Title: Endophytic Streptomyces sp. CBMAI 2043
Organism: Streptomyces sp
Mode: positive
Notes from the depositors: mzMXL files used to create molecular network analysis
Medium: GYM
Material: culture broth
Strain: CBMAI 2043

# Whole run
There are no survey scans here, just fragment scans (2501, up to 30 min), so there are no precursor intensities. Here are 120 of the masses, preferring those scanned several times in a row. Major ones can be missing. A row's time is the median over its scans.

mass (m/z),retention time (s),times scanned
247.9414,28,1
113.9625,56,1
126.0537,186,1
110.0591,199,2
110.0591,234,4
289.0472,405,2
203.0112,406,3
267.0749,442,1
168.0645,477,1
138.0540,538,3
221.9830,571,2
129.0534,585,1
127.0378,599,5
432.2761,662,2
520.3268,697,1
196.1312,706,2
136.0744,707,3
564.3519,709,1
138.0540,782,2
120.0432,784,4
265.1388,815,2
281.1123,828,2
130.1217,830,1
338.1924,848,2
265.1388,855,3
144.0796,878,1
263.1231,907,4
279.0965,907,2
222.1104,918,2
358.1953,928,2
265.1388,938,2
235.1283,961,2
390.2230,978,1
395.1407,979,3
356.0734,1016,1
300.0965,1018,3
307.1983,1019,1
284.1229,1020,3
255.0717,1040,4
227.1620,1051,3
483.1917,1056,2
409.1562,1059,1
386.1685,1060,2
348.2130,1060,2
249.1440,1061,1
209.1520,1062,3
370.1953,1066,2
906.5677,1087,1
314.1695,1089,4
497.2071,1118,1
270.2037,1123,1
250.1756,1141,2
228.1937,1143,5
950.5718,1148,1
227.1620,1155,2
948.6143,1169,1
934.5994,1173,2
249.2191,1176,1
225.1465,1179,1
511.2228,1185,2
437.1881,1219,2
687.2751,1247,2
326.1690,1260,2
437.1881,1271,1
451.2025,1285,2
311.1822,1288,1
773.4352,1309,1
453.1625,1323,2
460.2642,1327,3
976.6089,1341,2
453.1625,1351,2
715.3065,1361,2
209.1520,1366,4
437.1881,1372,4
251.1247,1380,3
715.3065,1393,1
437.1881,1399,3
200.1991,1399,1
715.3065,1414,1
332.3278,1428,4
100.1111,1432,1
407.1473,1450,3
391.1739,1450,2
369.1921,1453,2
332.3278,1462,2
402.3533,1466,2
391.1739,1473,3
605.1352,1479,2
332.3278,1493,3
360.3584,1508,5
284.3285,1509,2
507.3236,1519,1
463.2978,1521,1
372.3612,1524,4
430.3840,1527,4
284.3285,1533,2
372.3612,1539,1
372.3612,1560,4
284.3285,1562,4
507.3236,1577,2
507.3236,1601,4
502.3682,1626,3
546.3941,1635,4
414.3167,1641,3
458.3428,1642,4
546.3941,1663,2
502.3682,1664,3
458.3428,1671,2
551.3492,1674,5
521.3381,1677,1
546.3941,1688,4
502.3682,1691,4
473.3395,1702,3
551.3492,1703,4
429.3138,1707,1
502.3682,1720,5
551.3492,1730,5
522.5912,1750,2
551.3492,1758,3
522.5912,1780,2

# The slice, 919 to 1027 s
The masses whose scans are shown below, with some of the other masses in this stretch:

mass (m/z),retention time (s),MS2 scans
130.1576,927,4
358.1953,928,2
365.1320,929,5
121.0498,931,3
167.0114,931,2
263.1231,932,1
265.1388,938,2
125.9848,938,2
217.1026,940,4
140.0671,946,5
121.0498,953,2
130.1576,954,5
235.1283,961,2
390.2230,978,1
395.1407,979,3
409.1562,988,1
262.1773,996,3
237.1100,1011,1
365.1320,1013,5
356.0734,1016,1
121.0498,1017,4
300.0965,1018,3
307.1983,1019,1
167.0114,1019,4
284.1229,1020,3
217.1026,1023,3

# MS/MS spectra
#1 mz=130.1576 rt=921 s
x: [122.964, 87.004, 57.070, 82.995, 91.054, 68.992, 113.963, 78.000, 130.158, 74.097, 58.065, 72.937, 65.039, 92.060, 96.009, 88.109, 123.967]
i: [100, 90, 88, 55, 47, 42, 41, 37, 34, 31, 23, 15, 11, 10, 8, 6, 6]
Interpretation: Tentative composition C8H20N+. Much of the strong signal is not assigned to this ion.

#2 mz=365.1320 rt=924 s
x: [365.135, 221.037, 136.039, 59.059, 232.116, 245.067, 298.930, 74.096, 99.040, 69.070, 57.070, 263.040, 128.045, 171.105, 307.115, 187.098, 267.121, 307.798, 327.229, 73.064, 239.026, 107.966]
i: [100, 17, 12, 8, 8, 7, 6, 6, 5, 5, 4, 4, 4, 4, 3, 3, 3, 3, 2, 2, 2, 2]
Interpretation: Fragments with one fitting formula: 74.096 C4H12N+, 69.070 C5H9+, 57.070 C4H9+.

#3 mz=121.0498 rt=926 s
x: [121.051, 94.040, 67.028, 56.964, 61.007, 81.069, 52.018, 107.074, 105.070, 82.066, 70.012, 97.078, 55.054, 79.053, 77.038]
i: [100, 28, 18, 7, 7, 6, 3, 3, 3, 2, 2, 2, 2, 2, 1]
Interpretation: Tentatively Purine, c1ncc2nc[nH]c2n1 (C5H4N4, [M+H]+). Estimated probability 0.68.
Fragment ions: 52.018 C3H2N+ (loss of C2H3N3); 67.028 C3H3N2+ (loss of C2H2N2); 94.040 C4H4N3+ (loss of HCN); 121.051 C5H5N4+ precursor
Ranked candidates for C5H4N4 [M+H]+: Purine, c1ncc2nc[nH]c2n1, p=0.68; 2,4,7,8-tetrazabicyclo[4.2.1]nona-1(8),2,4,6(9)-tetraene, C1=NC=Nc2cc1[nH]n2, p=0.03; none of these, p=0.29

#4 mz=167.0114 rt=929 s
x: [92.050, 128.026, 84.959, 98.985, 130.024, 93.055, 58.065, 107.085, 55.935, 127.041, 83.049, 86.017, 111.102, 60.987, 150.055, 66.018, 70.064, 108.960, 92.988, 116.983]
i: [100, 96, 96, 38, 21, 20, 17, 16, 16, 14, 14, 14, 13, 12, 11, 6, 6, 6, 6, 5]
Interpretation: Fragments with one fitting formula: 83.049 C5H7O+.

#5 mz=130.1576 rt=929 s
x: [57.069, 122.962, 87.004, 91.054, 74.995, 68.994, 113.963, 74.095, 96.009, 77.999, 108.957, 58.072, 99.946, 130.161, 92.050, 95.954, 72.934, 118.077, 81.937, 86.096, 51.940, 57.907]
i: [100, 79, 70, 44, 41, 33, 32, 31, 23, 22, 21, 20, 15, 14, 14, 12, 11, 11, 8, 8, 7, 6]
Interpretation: Tentative composition C8H20N+. Much of the strong signal is not assigned to this ion.

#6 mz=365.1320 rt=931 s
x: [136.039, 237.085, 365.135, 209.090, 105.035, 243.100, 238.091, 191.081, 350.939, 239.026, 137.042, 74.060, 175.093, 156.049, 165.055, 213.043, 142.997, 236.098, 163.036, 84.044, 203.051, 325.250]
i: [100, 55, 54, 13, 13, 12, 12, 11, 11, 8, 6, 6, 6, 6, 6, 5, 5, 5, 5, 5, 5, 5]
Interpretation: Tentative composition C17H21N2O7+. Estimated probability 0.58.
Fragment ions: 74.060 C3H8NO+; 84.044 C4H6NO+; 136.039 C7H6NO2+; 142.997 C5H3O5+; 165.055 C9H9O3+; 191.081 C10H11N2O2+; 365.135 C17H21N2O7+ precursor
Ranked candidates for C17H20N2O7 [M+H]+: CC1CCC(=O)OC(C)C(NC(=O)c2cccc(NC=O)c2O)C(=O)O1, p=0.20; none of these, p=0.80

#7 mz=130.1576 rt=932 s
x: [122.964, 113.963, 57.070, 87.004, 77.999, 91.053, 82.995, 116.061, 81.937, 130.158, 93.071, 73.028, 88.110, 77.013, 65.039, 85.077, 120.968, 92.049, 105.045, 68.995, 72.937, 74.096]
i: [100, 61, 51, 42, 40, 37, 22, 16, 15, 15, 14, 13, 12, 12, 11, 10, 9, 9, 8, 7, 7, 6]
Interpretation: Composition C8H20N+; not identified further. This scan alone may not settle the call. Much of the strong signal is not assigned to this ion.

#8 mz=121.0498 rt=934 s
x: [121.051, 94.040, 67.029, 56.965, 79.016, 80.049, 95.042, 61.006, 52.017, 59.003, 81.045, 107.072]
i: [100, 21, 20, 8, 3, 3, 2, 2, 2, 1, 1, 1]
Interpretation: Likely Purine, c1ncc2nc[nH]c2n1 (C5H4N4, [M+H]+). Estimated probability 0.70.
Fragment ions: 52.017 C3H2N+ (loss of C2H3N3); 67.029 C3H3N2+ (loss of C2H2N2); 79.016 C3HN3+•; 81.045 C4H5N2+ (loss of CN2); 94.040 C4H4N3+ (loss of HCN); 121.051 C5H5N4+ precursor
Ranked candidates for C5H4N4 [M+H]+: Purine, c1ncc2nc[nH]c2n1, p=0.70; 2,4,7,8-tetrazabicyclo[4.2.1]nona-1(8),2,4,6(9)-tetraene, C1=NC=Nc2cc1[nH]n2, p=0.03; none of these, p=0.27

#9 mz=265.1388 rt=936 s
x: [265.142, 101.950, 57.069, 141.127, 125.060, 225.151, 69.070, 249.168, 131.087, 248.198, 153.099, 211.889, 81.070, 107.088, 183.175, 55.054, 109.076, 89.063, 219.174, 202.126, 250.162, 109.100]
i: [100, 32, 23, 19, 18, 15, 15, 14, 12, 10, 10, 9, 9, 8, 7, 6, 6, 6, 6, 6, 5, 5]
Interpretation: Tentative composition C13H22NaO4+.

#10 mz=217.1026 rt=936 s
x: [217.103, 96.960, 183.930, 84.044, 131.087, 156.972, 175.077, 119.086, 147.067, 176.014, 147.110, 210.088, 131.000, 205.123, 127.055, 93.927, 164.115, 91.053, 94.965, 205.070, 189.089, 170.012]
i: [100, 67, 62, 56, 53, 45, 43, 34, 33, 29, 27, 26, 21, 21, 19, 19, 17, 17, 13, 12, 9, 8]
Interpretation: Fragments with one fitting formula: 91.053 C7H7+. Possible markers: 91.053 (benzyl or tropylium).

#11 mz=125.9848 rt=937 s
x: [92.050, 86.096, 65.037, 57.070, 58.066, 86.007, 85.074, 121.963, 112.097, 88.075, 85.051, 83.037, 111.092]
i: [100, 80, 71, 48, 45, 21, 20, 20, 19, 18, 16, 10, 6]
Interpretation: No confident match or formula.

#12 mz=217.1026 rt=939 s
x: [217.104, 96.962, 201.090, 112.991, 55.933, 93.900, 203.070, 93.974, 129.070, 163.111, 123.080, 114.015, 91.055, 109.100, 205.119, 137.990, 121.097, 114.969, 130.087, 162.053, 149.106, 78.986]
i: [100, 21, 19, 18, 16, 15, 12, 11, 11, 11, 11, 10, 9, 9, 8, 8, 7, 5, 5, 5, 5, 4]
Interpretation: Fragments with one fitting formula: 129.070 C10H9+.

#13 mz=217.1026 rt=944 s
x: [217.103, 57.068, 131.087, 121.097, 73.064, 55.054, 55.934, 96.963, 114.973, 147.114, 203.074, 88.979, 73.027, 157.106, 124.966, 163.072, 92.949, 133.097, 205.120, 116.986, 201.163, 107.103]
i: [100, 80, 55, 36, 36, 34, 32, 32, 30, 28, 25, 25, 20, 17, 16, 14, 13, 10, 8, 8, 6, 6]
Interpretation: Precursor loses 3 H2O to 163.072. Fragments with one fitting formula: 55.054 C4H7+.

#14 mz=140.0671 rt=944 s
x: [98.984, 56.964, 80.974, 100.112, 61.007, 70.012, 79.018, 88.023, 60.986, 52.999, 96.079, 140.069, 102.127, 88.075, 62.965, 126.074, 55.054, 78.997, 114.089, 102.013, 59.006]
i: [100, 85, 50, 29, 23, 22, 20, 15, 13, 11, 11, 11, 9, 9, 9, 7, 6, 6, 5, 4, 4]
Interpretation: Tentative composition C5H11NNaO2+. The call may need more than this one scan. Much of the strong signal is not assigned to this ion.

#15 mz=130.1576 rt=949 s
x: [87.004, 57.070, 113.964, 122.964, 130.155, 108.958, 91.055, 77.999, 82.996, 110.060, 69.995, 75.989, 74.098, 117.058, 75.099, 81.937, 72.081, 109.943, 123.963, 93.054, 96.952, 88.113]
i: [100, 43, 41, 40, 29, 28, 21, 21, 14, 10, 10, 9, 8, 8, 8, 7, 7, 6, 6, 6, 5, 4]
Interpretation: Tentative composition C8H20N+. Much of the strong signal is not assigned to this ion.

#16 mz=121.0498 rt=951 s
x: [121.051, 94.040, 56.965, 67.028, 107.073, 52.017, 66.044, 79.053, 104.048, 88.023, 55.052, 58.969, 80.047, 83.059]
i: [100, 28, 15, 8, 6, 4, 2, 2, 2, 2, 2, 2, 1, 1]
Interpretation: Tentatively Purine, c1ncc2nc[nH]c2n1 (C5H4N4, [M+H]+). Estimated probability 0.69.
Fragment ions: 52.017 C3H2N+ (loss of C2H3N3); 67.028 C3H3N2+ (loss of C2H2N2); 94.040 C4H4N3+ (loss of HCN); 121.051 C5H5N4+ precursor
Ranked candidates for C5H4N4 [M+H]+: Purine, c1ncc2nc[nH]c2n1, p=0.69; 2,4,7,8-tetrazabicyclo[4.2.1]nona-1(8),2,4,6(9)-tetraene, C1=NC=Nc2cc1[nH]n2, p=0.03; none of these, p=0.28

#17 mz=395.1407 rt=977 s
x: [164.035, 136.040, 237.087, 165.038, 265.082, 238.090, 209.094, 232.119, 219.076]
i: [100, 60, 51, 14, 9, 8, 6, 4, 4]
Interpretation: C18H23N2O8+; most likely C18H22N2O8 as [M+H]+. No structure assigned. Estimated probability 0.99. Class: Benzene and substituted derivatives.
Fragment ions: 136.040 C7H6NO2+; 164.035 C8H6NO3+; 219.076 C11H11N2O3+; 237.087 C11H13N2O4+; 265.082 C12H13N2O5+
Ranked candidates for C18H22N2O8 [M+H]+: CC1OC(=O)C(C)C(O)C(C)OC(=O)C1NC(=O)c1cccc(NC=O)c1O, p=0.48; CCC1C(=O)OC(C)C(NC(=O)c2cccc(NC=O)c2O)C(=O)OCC1O (in silico), p=0.04; none of these, p=0.48

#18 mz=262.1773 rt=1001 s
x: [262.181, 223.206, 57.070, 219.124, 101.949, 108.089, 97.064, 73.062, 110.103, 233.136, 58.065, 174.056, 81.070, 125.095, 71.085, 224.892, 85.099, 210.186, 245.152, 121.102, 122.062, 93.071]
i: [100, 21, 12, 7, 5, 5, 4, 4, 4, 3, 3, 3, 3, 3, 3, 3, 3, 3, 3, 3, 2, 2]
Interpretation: Tentative composition C16H24NO2+.

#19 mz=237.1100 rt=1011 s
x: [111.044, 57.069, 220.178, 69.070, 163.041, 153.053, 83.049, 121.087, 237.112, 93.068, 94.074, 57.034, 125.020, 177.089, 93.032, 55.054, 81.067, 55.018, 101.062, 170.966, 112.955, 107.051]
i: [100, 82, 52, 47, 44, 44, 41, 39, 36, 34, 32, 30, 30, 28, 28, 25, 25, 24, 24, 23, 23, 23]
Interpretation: Composition C13H17O4+; not identified further.

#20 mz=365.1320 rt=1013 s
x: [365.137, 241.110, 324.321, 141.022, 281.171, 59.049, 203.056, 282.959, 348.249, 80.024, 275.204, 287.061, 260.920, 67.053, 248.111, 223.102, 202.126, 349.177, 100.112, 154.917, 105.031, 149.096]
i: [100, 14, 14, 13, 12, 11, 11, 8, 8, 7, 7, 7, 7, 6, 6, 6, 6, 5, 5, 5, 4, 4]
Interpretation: Tentative composition C20H22NaO5+. This scan alone may not settle the call.

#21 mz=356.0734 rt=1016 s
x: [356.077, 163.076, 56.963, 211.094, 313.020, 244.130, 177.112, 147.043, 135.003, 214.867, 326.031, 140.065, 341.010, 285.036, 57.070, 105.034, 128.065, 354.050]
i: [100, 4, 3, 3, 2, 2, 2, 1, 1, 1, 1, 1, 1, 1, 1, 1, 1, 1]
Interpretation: Tentative composition C16H14ClF3N3O+. This scan alone may not settle the call.

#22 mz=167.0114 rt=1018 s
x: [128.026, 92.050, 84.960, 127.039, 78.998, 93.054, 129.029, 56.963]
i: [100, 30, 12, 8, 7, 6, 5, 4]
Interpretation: No confident match or formula.

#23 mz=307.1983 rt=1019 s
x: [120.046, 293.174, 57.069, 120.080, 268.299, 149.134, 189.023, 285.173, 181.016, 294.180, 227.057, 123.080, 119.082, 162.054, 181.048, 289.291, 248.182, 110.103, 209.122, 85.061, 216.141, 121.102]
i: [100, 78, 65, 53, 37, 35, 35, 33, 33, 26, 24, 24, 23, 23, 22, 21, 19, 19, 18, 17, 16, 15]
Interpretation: Fragments with one fitting formula: 121.102 C9H13+, 57.069 C4H9+.

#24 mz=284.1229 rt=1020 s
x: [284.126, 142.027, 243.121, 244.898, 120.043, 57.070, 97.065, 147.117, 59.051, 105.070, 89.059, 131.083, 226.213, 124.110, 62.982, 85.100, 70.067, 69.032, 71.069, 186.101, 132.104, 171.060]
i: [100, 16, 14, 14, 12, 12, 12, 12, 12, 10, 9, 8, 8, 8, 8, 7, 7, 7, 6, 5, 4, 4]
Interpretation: Fragments with one fitting formula: 105.070 C8H9+, 97.065 C6H9O+, 57.070 C4H9+.

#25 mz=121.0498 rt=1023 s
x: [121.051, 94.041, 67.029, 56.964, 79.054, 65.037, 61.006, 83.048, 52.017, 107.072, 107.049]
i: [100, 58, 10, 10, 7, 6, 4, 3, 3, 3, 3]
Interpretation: Tentatively Purine, c1ncc2nc[nH]c2n1 (C5H4N4, [M+H]+). Estimated probability 0.69.
Fragment ions: 67.029 C3H3N2+ (loss of C2H2N2); 94.041 C4H4N3+ (loss of HCN); 121.051 C5H5N4+ precursor
Ranked candidates for C5H4N4 [M+H]+: Purine, c1ncc2nc[nH]c2n1, p=0.69; 2,4,7,8-tetrazabicyclo[4.2.1]nona-1(8),2,4,6(9)-tetraene, C1=NC=Nc2cc1[nH]n2, p=0.03; none of these, p=0.28

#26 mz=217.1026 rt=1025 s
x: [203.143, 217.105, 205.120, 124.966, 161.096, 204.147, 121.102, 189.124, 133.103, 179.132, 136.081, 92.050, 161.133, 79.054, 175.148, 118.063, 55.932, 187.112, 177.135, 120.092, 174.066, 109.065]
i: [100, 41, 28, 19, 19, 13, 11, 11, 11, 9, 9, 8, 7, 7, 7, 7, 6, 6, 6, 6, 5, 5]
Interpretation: Fragments with one fitting formula: 121.102 C9H13+, 109.065 C7H9O+, 79.054 C6H7+.

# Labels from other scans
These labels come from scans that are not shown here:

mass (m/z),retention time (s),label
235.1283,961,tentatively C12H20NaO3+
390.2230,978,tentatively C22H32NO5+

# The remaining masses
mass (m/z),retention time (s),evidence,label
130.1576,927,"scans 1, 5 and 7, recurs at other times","tentatively C8H20N+ (the spectrum may be mixed) (perhaps background, or a peak's tail)"
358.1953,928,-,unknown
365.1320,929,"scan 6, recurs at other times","tentatively C17H21N2O7+ (perhaps background, or a peak's tail)"
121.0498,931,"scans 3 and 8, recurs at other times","likely Purine, C5H4N4 [M+H]+ (perhaps background, or a peak's tail)"
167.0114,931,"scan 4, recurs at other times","unknown (perhaps background, or a peak's tail)"
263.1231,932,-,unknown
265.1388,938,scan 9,tentatively C13H22NaO4+
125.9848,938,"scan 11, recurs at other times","unknown (perhaps background, or a peak's tail)"
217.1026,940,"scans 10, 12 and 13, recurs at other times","unknown (perhaps background, or a peak's tail)"
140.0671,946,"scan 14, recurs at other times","tentatively C5H11NNaO2+ (the spectrum may be mixed) (perhaps background, or a peak's tail)"
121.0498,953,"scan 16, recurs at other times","tentatively Purine, C5H4N4 [M+H]+ (perhaps background, or a peak's tail)"
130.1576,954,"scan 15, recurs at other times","tentatively C8H20N+ (the spectrum may be mixed) (perhaps background, or a peak's tail)"
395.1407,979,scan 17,probably C18H22N2O8 [M+H]+
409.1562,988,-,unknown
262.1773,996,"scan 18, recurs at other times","tentatively C16H24NO2+ (perhaps background, or a peak's tail)"
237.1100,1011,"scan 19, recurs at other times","probably C13H17O4+ (perhaps background, or a peak's tail)"
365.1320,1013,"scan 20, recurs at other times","tentatively C20H22NaO5+ (perhaps background, or a peak's tail)"
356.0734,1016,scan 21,tentatively C16H14ClF3N3O+
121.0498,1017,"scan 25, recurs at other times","tentatively Purine, C5H4N4 [M+H]+ (perhaps background, or a peak's tail)"
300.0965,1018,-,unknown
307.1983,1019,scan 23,unknown
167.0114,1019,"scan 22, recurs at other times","unknown (perhaps background, or a peak's tail)"
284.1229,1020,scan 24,unknown
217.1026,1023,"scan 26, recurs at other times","unknown (perhaps background, or a peak's tail)"